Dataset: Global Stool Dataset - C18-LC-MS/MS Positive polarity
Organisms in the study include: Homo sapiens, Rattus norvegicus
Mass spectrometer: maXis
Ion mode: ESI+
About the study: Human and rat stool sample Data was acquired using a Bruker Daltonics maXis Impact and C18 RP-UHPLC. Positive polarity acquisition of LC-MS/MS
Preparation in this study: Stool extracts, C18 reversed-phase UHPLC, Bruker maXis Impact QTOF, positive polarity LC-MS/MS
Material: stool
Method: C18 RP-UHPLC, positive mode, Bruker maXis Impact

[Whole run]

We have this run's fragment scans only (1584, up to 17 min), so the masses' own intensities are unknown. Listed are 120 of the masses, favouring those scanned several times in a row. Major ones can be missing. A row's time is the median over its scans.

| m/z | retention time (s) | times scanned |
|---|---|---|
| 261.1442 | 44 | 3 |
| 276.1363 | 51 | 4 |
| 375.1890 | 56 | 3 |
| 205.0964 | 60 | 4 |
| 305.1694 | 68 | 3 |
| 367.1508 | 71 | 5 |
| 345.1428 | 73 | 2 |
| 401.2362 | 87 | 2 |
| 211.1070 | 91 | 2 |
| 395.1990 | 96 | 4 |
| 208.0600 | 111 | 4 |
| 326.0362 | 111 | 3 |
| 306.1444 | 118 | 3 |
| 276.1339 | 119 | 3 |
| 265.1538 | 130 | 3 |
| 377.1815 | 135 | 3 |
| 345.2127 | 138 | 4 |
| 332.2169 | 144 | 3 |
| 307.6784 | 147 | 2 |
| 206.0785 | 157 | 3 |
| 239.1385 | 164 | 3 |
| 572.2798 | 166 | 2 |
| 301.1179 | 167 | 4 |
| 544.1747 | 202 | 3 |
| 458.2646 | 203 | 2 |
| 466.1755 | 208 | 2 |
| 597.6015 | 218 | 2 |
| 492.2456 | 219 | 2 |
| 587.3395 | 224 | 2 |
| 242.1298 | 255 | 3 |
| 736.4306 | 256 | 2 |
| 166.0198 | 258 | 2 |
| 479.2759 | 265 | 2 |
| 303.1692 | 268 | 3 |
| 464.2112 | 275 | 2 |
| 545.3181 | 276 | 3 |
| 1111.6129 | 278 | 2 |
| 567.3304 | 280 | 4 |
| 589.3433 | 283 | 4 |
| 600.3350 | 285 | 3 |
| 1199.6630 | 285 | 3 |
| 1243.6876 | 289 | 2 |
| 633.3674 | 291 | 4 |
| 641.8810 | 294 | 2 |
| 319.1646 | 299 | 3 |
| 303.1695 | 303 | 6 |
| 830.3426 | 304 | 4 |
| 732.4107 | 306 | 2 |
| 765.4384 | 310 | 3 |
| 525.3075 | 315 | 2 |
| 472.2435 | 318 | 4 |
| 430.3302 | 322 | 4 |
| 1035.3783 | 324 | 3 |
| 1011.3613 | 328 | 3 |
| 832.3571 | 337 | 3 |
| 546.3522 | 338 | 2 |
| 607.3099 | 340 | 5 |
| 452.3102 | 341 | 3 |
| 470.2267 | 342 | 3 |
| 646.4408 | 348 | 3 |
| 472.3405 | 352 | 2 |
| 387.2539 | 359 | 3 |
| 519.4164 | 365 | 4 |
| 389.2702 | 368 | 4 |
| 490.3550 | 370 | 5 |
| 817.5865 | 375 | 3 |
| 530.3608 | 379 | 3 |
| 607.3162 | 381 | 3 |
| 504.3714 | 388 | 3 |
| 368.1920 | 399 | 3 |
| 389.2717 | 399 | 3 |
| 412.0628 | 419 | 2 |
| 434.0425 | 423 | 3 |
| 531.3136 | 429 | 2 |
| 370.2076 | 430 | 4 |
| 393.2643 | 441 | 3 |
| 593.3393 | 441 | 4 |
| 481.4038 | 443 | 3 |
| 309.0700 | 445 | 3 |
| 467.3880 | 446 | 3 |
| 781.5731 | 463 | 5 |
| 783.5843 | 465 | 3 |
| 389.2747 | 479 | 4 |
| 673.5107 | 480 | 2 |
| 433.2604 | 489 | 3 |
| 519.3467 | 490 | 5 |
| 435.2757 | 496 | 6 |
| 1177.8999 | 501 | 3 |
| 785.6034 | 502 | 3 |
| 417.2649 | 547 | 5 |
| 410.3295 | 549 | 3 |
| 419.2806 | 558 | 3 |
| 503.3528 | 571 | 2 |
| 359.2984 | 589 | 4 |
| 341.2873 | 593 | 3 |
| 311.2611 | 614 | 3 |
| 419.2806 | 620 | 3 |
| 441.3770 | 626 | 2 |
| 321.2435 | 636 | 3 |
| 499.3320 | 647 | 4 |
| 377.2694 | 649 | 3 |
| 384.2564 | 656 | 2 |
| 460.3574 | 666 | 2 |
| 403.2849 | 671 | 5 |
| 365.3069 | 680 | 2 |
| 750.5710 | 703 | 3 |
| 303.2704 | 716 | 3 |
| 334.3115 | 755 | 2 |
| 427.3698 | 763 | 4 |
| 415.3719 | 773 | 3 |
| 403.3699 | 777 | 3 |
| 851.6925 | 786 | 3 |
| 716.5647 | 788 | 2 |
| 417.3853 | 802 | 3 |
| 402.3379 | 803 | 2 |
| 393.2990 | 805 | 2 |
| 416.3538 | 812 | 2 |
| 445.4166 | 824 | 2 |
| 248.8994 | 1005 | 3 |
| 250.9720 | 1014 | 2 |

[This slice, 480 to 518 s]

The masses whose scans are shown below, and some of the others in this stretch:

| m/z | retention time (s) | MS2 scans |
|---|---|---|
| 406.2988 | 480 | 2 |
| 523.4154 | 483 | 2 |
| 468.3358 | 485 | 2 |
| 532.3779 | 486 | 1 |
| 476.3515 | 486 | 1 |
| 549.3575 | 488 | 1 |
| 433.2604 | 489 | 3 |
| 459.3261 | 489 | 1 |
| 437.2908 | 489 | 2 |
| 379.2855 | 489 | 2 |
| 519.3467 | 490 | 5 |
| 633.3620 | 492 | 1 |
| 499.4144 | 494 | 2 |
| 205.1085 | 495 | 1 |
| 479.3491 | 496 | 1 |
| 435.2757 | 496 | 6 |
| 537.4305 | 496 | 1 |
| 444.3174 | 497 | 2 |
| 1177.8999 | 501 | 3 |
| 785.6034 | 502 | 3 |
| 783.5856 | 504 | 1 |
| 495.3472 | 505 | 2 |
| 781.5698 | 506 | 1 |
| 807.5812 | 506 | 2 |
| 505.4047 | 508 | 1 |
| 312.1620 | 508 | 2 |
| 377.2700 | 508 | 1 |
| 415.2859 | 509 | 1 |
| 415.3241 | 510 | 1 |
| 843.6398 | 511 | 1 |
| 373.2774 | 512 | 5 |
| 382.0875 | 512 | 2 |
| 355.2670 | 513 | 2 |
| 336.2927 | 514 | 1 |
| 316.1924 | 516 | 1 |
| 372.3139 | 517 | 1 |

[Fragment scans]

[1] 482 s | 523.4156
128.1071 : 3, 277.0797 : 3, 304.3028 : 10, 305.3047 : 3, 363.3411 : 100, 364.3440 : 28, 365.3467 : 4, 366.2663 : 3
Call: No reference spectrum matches. Ranked ion formulas (unconfirmed): C30H55N2O5+, score 0.23.

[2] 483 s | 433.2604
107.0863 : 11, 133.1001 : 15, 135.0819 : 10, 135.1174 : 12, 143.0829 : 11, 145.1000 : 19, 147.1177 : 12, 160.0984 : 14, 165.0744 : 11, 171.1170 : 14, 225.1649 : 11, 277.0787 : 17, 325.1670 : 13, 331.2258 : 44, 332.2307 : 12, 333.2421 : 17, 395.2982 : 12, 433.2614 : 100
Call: Tentative composition C25H37O6+. Confidence 0.68.
Peak assignments:
433.2614 C25H37O6+ (precursor)
333.2421 C21H33O3+
331.2258 C21H31O3+
325.1670 C17H25O6+
225.1649 C17H21+
171.1170 C13H15+
147.1177 C11H15+
135.1174 C10H15+
135.0819 C9H11O+
107.0863 C8H11+

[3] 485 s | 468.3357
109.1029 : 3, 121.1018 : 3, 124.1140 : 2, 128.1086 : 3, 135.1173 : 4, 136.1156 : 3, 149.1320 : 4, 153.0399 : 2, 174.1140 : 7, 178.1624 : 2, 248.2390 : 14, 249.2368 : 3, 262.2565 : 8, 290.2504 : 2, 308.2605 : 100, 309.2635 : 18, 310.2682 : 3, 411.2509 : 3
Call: Tentative composition C26H46NO6+. This ion alone may not settle the call. Confidence 0.53.
Peak assignments:
308.2605 C19H34NO2+
248.2390 C17H30N+
174.1140 C8H16NO3+
135.1173 C10H15+

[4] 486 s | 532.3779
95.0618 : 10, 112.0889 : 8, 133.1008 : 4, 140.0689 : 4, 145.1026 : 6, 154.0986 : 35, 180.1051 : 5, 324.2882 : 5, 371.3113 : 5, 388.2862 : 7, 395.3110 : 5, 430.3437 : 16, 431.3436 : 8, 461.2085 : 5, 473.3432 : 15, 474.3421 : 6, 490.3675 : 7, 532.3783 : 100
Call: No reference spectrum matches. Ranked ion formulas (unconfirmed): C26H56NNaO6P+, score 0.14. Precursor loses C2H2O to 490.3675. Low-mass fragments fit 145.1026 C11H13+, 95.0618 C5H7N2+.

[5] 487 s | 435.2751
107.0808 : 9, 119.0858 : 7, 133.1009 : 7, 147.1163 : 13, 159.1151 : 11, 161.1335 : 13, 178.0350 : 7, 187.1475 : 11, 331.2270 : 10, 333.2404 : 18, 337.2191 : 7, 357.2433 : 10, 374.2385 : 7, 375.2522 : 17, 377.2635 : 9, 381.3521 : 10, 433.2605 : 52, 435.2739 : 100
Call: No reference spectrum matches. No formula scored well. Precursor loses C2H4O2 to 375.2522. Low-mass fragments fit 161.1335 C12H17+, 107.0808 C3H11N2O2+.

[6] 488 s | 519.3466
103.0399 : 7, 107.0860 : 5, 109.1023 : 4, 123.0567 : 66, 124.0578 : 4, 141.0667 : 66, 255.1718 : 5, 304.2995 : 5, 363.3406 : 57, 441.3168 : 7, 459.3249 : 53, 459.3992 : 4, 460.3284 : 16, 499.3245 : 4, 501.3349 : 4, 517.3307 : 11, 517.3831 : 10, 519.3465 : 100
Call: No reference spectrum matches. Ranked ion formulas (unconfirmed): C29H47N2O6+, score 0.56. Under C29H47N2O6+: fragments: 501.3349 C29H45N2O5+, 459.3249 C27H43N2O4+, 441.3168 C27H41N2O3+, 363.3406 C23H43N2O+, 304.2995 C21H38N+, 255.1718 C13H23N2O3+, 141.0667 C6H9N2O2+, 123.0567 C6H7N2O+, 109.1023 C8H13+, 107.0860 C8H11+, 103.0399 C4H7O3+. Precursor loses C2H4O2 to 459.3249.

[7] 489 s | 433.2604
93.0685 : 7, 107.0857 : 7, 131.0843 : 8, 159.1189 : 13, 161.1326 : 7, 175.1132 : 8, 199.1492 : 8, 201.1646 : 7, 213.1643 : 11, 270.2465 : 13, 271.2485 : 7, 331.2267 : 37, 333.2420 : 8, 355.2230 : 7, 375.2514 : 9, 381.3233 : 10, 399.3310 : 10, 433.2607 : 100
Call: Tentative composition C25H37O6+. Confidence 0.55.
Peak assignments:
433.2607 C25H37O6+ (precursor)
375.2514 C23H35O4+ loss of C2H2O2
333.2420 C21H33O3+
331.2267 C21H31O3+
213.1643 C16H21+
201.1646 C15H21+
199.1492 C15H19+
175.1132 C12H15O+
161.1326 C12H17+
159.1189 C12H15+
107.0857 C8H11+
Ranked candidates for C25H36O6 [M+H]+:
5% Oleandrigenin, CC(=O)OC1CC2(O)C3CCC4CC(O)CCC4(C)C3CCC2(C)C1C1=CC(=O)OC1
4% CC(=O)OC1=C(C2CCC3(O)C4CCC5CC(O)CCC5(C)C4CCC23C)COC1=O
3% CC(=O)OC1CC2(C)C(C3=CC(=O)OC3)CCC2(O)C2CCC3CC(O)CCC3(C)C12
88% none of these

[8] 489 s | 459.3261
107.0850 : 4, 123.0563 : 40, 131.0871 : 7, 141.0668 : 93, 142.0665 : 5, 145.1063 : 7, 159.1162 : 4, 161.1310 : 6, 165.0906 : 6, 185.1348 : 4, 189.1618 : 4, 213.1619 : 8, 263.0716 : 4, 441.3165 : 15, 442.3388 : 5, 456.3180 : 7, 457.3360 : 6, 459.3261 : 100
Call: Tentative composition C27H43N2O4+. A better scan would help confirm this. Confidence 0.78.
Peak assignments:
459.3261 C27H43N2O4+ (precursor)
441.3165 C27H41N2O3+ loss of H2O
213.1619 C11H21N2O2+
189.1618 C9H21N2O2+
185.1348 C14H17+
165.0906 C10H13O2+
159.1162 C12H15+
142.0665 C10H8N+
141.0668 C6H9N2O2+
131.0871 C10H11+
123.0563 C6H7N2O+
107.0850 C8H11+

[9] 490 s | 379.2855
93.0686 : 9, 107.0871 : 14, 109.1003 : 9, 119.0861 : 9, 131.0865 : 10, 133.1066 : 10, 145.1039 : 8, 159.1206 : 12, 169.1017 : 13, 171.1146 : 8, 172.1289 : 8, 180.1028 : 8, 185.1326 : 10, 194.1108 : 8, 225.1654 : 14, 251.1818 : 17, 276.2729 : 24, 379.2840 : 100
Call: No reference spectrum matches. No formula scored well. Low-mass fragments fit 131.0865 C10H11+, 119.0861 C9H11+, 107.0871 C8H11+.

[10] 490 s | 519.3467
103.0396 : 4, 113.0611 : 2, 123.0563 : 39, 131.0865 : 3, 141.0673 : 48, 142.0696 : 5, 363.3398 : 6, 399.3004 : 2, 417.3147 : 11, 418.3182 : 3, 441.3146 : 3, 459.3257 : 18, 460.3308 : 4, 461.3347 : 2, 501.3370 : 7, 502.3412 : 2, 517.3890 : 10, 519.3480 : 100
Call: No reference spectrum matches. Ranked ion formulas (unconfirmed): C29H47N2O6+, score 0.89. Under C29H47N2O6+: assigned ions: 501.3370 C29H45N2O5+, 459.3257 C27H43N2O4+, 441.3146 C27H41N2O3+, 417.3147 C25H41N2O3+, 399.3004 C25H39N2O2+, 363.3398 C23H43N2O+, 141.0673 C6H9N2O2+, 131.0865 C10H11+, 123.0563 C6H7N2O+, 103.0396 C4H7O3+. Precursor loses H2O to 501.3370, C2H4O2 to 459.3257.

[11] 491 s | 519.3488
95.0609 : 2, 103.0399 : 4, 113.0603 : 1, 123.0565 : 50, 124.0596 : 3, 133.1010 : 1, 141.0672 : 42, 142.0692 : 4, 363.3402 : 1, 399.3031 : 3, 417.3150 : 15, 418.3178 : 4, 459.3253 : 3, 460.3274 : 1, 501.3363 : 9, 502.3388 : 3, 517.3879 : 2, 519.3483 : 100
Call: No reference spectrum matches. Ranked ion formulas (unconfirmed): C26H51N2O6S+, score 0.57; C29H47N2O6+, score 0.43. The first would be C26H50N2O6S as [M+H]+. Under C26H51N2O6S+: fragment formulas: 501.3363 C26H49N2O5S+, 459.3253 C24H47N2O4S+, 141.0672 C6H9N2O2+, 123.0565 C6H7N2O+, 103.0399 C4H7O3+. Precursor loses H2O to 501.3363.

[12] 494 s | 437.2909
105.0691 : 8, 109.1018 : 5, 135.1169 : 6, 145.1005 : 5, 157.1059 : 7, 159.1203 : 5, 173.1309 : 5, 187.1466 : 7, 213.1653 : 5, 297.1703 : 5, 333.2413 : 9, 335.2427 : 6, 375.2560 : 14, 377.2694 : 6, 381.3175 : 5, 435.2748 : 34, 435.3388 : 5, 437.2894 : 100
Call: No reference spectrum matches. No formula scored well. Precursor loses C2H4O2 to 377.2694. Low-mass fragments fit 109.1018 C8H13+.

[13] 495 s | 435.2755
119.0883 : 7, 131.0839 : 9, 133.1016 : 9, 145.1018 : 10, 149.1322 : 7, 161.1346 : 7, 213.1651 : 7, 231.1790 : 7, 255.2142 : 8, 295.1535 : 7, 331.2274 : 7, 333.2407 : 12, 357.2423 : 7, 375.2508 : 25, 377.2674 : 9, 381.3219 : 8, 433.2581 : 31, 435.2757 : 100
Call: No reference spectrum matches. No formula scored well. Precursor loses C2H4O2 to 375.2508. Low-mass fragments fit 145.1018 C11H13+.

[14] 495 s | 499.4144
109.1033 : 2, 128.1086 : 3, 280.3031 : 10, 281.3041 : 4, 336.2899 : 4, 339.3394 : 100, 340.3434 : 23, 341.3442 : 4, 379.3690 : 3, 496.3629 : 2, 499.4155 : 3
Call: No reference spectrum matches. Ranked ion formulas (unconfirmed): C28H55N2O5+, score 0.58. Under C28H55N2O5+: fragments: 339.3394 C21H43N2O+, 336.2899 C21H38NO2+, 280.3031 C19H38N+.

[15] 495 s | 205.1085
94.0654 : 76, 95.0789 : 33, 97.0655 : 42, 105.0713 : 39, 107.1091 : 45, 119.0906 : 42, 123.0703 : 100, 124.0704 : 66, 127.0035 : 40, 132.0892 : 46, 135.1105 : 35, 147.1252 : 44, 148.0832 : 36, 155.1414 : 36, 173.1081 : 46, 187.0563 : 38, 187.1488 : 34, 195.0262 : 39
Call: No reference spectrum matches. No formula scored well. Low-mass fragments fit 94.0654 C6H8N+.

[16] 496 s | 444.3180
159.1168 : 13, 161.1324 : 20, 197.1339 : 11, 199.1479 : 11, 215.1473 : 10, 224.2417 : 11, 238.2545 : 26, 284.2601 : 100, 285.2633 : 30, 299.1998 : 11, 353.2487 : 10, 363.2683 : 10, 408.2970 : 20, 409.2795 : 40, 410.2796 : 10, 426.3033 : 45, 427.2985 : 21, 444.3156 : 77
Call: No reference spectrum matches. No formula scored well. Precursor loses H2O to 426.3033, H2O + NH3 to 409.2795, 2 H2O to 408.2970.

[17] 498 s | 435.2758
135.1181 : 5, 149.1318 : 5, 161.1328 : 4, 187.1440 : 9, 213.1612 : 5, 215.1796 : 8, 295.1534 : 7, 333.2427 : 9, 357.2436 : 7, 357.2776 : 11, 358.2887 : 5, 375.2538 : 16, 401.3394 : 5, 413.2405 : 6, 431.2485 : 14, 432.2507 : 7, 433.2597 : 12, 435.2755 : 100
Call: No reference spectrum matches. No formula scored well. Precursor loses C2H4O2 to 375.2538. Low-mass fragments fit 135.1181 C10H15+.

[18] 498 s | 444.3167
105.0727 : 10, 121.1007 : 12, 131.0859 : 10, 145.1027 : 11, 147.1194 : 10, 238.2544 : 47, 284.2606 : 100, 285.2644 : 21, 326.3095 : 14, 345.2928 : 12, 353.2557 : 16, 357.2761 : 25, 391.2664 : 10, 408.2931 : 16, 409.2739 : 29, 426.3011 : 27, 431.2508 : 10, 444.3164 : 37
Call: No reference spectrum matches. No formula scored well. Precursor loses 2 H2O to 408.2931. Low-mass fragments fit 145.1027 C11H13+, 131.0859 C10H11+.

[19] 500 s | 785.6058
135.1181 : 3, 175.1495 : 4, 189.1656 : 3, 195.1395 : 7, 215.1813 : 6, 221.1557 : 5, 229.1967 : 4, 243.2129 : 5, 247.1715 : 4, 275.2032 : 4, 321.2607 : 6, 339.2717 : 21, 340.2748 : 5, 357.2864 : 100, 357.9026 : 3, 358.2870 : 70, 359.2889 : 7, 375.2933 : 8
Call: Ion formula C48H81O8+; adduct and structure open. Some main peaks are unassigned, so the spectrum may be mixed.

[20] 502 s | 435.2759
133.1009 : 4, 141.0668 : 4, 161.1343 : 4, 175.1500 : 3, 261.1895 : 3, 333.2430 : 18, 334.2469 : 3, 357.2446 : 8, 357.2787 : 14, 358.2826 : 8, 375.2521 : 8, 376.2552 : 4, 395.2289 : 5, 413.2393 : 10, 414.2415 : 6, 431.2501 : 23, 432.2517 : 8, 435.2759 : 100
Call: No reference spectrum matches. No formula scored well. Precursor loses C2H4O2 to 375.2521.

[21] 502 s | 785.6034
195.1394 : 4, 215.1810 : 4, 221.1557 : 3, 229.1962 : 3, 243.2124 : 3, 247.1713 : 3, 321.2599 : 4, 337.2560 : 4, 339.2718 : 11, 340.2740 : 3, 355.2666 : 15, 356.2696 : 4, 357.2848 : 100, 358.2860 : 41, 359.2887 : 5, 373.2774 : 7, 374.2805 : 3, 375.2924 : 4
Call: Ion formula C48H81O8+; adduct and structure open. Some main peaks are unassigned, so the spectrum may be mixed.

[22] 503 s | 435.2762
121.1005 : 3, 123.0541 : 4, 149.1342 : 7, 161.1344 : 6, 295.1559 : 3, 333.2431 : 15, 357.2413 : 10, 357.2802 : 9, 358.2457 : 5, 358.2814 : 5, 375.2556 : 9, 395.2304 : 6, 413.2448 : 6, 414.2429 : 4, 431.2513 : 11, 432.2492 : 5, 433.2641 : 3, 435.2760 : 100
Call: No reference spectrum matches. No formula scored well. Precursor loses C2H4O2 to 375.2556. Low-mass fragments fit 149.1342 C11H17+.

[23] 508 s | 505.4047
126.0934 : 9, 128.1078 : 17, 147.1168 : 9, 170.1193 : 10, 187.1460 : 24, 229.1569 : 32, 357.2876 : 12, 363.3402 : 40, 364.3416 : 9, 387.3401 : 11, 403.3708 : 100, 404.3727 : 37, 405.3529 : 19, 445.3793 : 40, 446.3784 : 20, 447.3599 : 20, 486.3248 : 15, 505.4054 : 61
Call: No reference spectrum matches. Ranked ion formulas (unconfirmed): C30H53N2O4+, score 0.32. Precursor loses C2H4O2 to 445.3793. Low-mass fragments fit 170.1193 C9H16NO2+.

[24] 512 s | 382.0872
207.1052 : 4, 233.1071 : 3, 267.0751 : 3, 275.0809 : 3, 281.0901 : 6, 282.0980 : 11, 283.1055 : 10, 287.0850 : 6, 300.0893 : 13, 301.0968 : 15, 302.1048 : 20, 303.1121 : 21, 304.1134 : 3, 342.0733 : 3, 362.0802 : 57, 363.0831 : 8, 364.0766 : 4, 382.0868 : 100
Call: Likely celecoxib, Cc1ccc(-c2cc(C(F)(F)F)nn2-c2ccc(S(N)(=O)=O)cc2)cc1 (C17H14F3N3O2S, [M+H]+). Confidence 0.82. Likely class: Azoles.
Peak assignments:
382.0868 C17H15F3N3O2S+ (precursor)
364.0766 C17H13F3N3OS+ loss of H2O
362.0802 C17H14F2N3O2S+ loss of HF
303.1121 C17H14F3N2+ (*c1ccc(-n2nc(C(F)(F)F)cc2-c2ccc(C)cc2)cc1)
301.0968 C17H12F3N2+ (*c1ccc(-n2nc(C(F)(F)F)cc2-c2ccc(C)cc2)cc1)
275.0809 C15H10F3N2+
233.1071 C16H13N2+
Ranked candidates for C17H14F3N3O2S [M+H]+:
82% celecoxib, Cc1ccc(-c2cc(C(F)(F)F)nn2-c2ccc(S(N)(=O)=O)cc2)cc1
4% Cc1cccc(-c2cc(C(F)(F)F)nn2-c2ccc(S(N)(=O)=O)cc2)c1
14% none of these

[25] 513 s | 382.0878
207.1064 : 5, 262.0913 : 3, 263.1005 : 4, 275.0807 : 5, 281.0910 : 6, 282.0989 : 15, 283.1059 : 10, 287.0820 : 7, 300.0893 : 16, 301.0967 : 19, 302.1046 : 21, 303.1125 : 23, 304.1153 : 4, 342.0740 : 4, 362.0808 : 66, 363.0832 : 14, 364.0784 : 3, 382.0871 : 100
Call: Likely celecoxib, Cc1ccc(-c2cc(C(F)(F)F)nn2-c2ccc(S(N)(=O)=O)cc2)cc1 (C17H14F3N3O2S, [M+H]+). Confidence 0.82. Likely class: Azoles.
Peak assignments:
382.0871 C17H15F3N3O2S+ (precursor)
362.0808 C17H14F2N3O2S+ loss of HF
303.1125 C17H14F3N2+ (*c1ccc(-n2nc(C(F)(F)F)cc2-c2ccc(C)cc2)cc1)
301.0967 C17H12F3N2+ (*c1ccc(-n2nc(C(F)(F)F)cc2-c2ccc(C)cc2)cc1)
275.0807 C15H10F3N2+
Ranked candidates for C17H14F3N3O2S [M+H]+:
82% celecoxib, Cc1ccc(-c2cc(C(F)(F)F)nn2-c2ccc(S(N)(=O)=O)cc2)cc1
4% Cc1cccc(-c2cc(C(F)(F)F)nn2-c2ccc(S(N)(=O)=O)cc2)c1
14% none of these

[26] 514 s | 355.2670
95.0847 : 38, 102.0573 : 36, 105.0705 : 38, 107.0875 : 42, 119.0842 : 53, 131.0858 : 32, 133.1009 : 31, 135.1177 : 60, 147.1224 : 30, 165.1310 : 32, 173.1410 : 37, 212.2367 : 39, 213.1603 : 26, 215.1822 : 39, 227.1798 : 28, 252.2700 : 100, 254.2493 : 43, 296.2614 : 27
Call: Tentative composition C24H35O2+. Some main peaks are unassigned, so the spectrum may be mixed.

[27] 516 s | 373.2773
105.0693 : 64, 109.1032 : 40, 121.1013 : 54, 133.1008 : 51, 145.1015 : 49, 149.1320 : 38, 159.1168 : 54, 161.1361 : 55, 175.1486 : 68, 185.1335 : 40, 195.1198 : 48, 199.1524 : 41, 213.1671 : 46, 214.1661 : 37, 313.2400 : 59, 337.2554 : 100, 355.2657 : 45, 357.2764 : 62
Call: Ion formula C24H37O3+; adduct and structure open.

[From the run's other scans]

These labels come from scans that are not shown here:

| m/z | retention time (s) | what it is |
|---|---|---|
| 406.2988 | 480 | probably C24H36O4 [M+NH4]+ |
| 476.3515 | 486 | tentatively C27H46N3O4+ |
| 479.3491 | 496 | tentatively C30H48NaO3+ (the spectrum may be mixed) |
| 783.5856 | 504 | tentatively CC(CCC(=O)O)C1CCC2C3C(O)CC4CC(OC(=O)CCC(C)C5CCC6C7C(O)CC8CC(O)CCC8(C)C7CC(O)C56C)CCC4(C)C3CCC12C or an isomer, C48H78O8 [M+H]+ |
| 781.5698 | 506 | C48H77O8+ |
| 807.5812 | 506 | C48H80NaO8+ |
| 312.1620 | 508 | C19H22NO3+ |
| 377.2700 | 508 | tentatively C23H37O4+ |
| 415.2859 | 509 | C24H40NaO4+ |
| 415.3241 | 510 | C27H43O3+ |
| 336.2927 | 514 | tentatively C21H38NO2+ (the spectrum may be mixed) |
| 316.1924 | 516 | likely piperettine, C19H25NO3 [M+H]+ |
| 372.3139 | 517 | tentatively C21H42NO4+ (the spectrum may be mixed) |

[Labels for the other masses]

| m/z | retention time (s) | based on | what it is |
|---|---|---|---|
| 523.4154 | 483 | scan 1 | unknown |
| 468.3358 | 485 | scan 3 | tentatively C26H46NO6+ |
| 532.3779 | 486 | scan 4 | unknown |
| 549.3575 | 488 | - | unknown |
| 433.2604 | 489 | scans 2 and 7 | tentatively C25H37O6+ |
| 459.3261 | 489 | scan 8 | tentatively C27H43N2O4+ |
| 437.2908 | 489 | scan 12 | unknown |
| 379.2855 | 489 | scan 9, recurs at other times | unknown (perhaps background, or a peak's tail) |
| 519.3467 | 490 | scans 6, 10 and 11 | unknown |
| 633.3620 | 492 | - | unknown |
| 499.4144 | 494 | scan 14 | unknown |
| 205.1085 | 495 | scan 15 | unknown |
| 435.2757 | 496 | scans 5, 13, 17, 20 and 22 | unknown |
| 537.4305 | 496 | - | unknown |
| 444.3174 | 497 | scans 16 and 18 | unknown |
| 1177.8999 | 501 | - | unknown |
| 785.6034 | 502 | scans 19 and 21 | probably C48H81O8+ (the spectrum may be mixed) |
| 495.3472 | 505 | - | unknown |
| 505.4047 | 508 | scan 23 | unknown |
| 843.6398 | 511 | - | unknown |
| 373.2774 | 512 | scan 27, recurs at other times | probably C24H37O3+ (perhaps background, or a peak's tail) |
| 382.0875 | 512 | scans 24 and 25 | likely celecoxib, C17H14F3N3O2S [M+H]+ |
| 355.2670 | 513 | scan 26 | tentatively C24H35O2+ (the spectrum may be mixed) |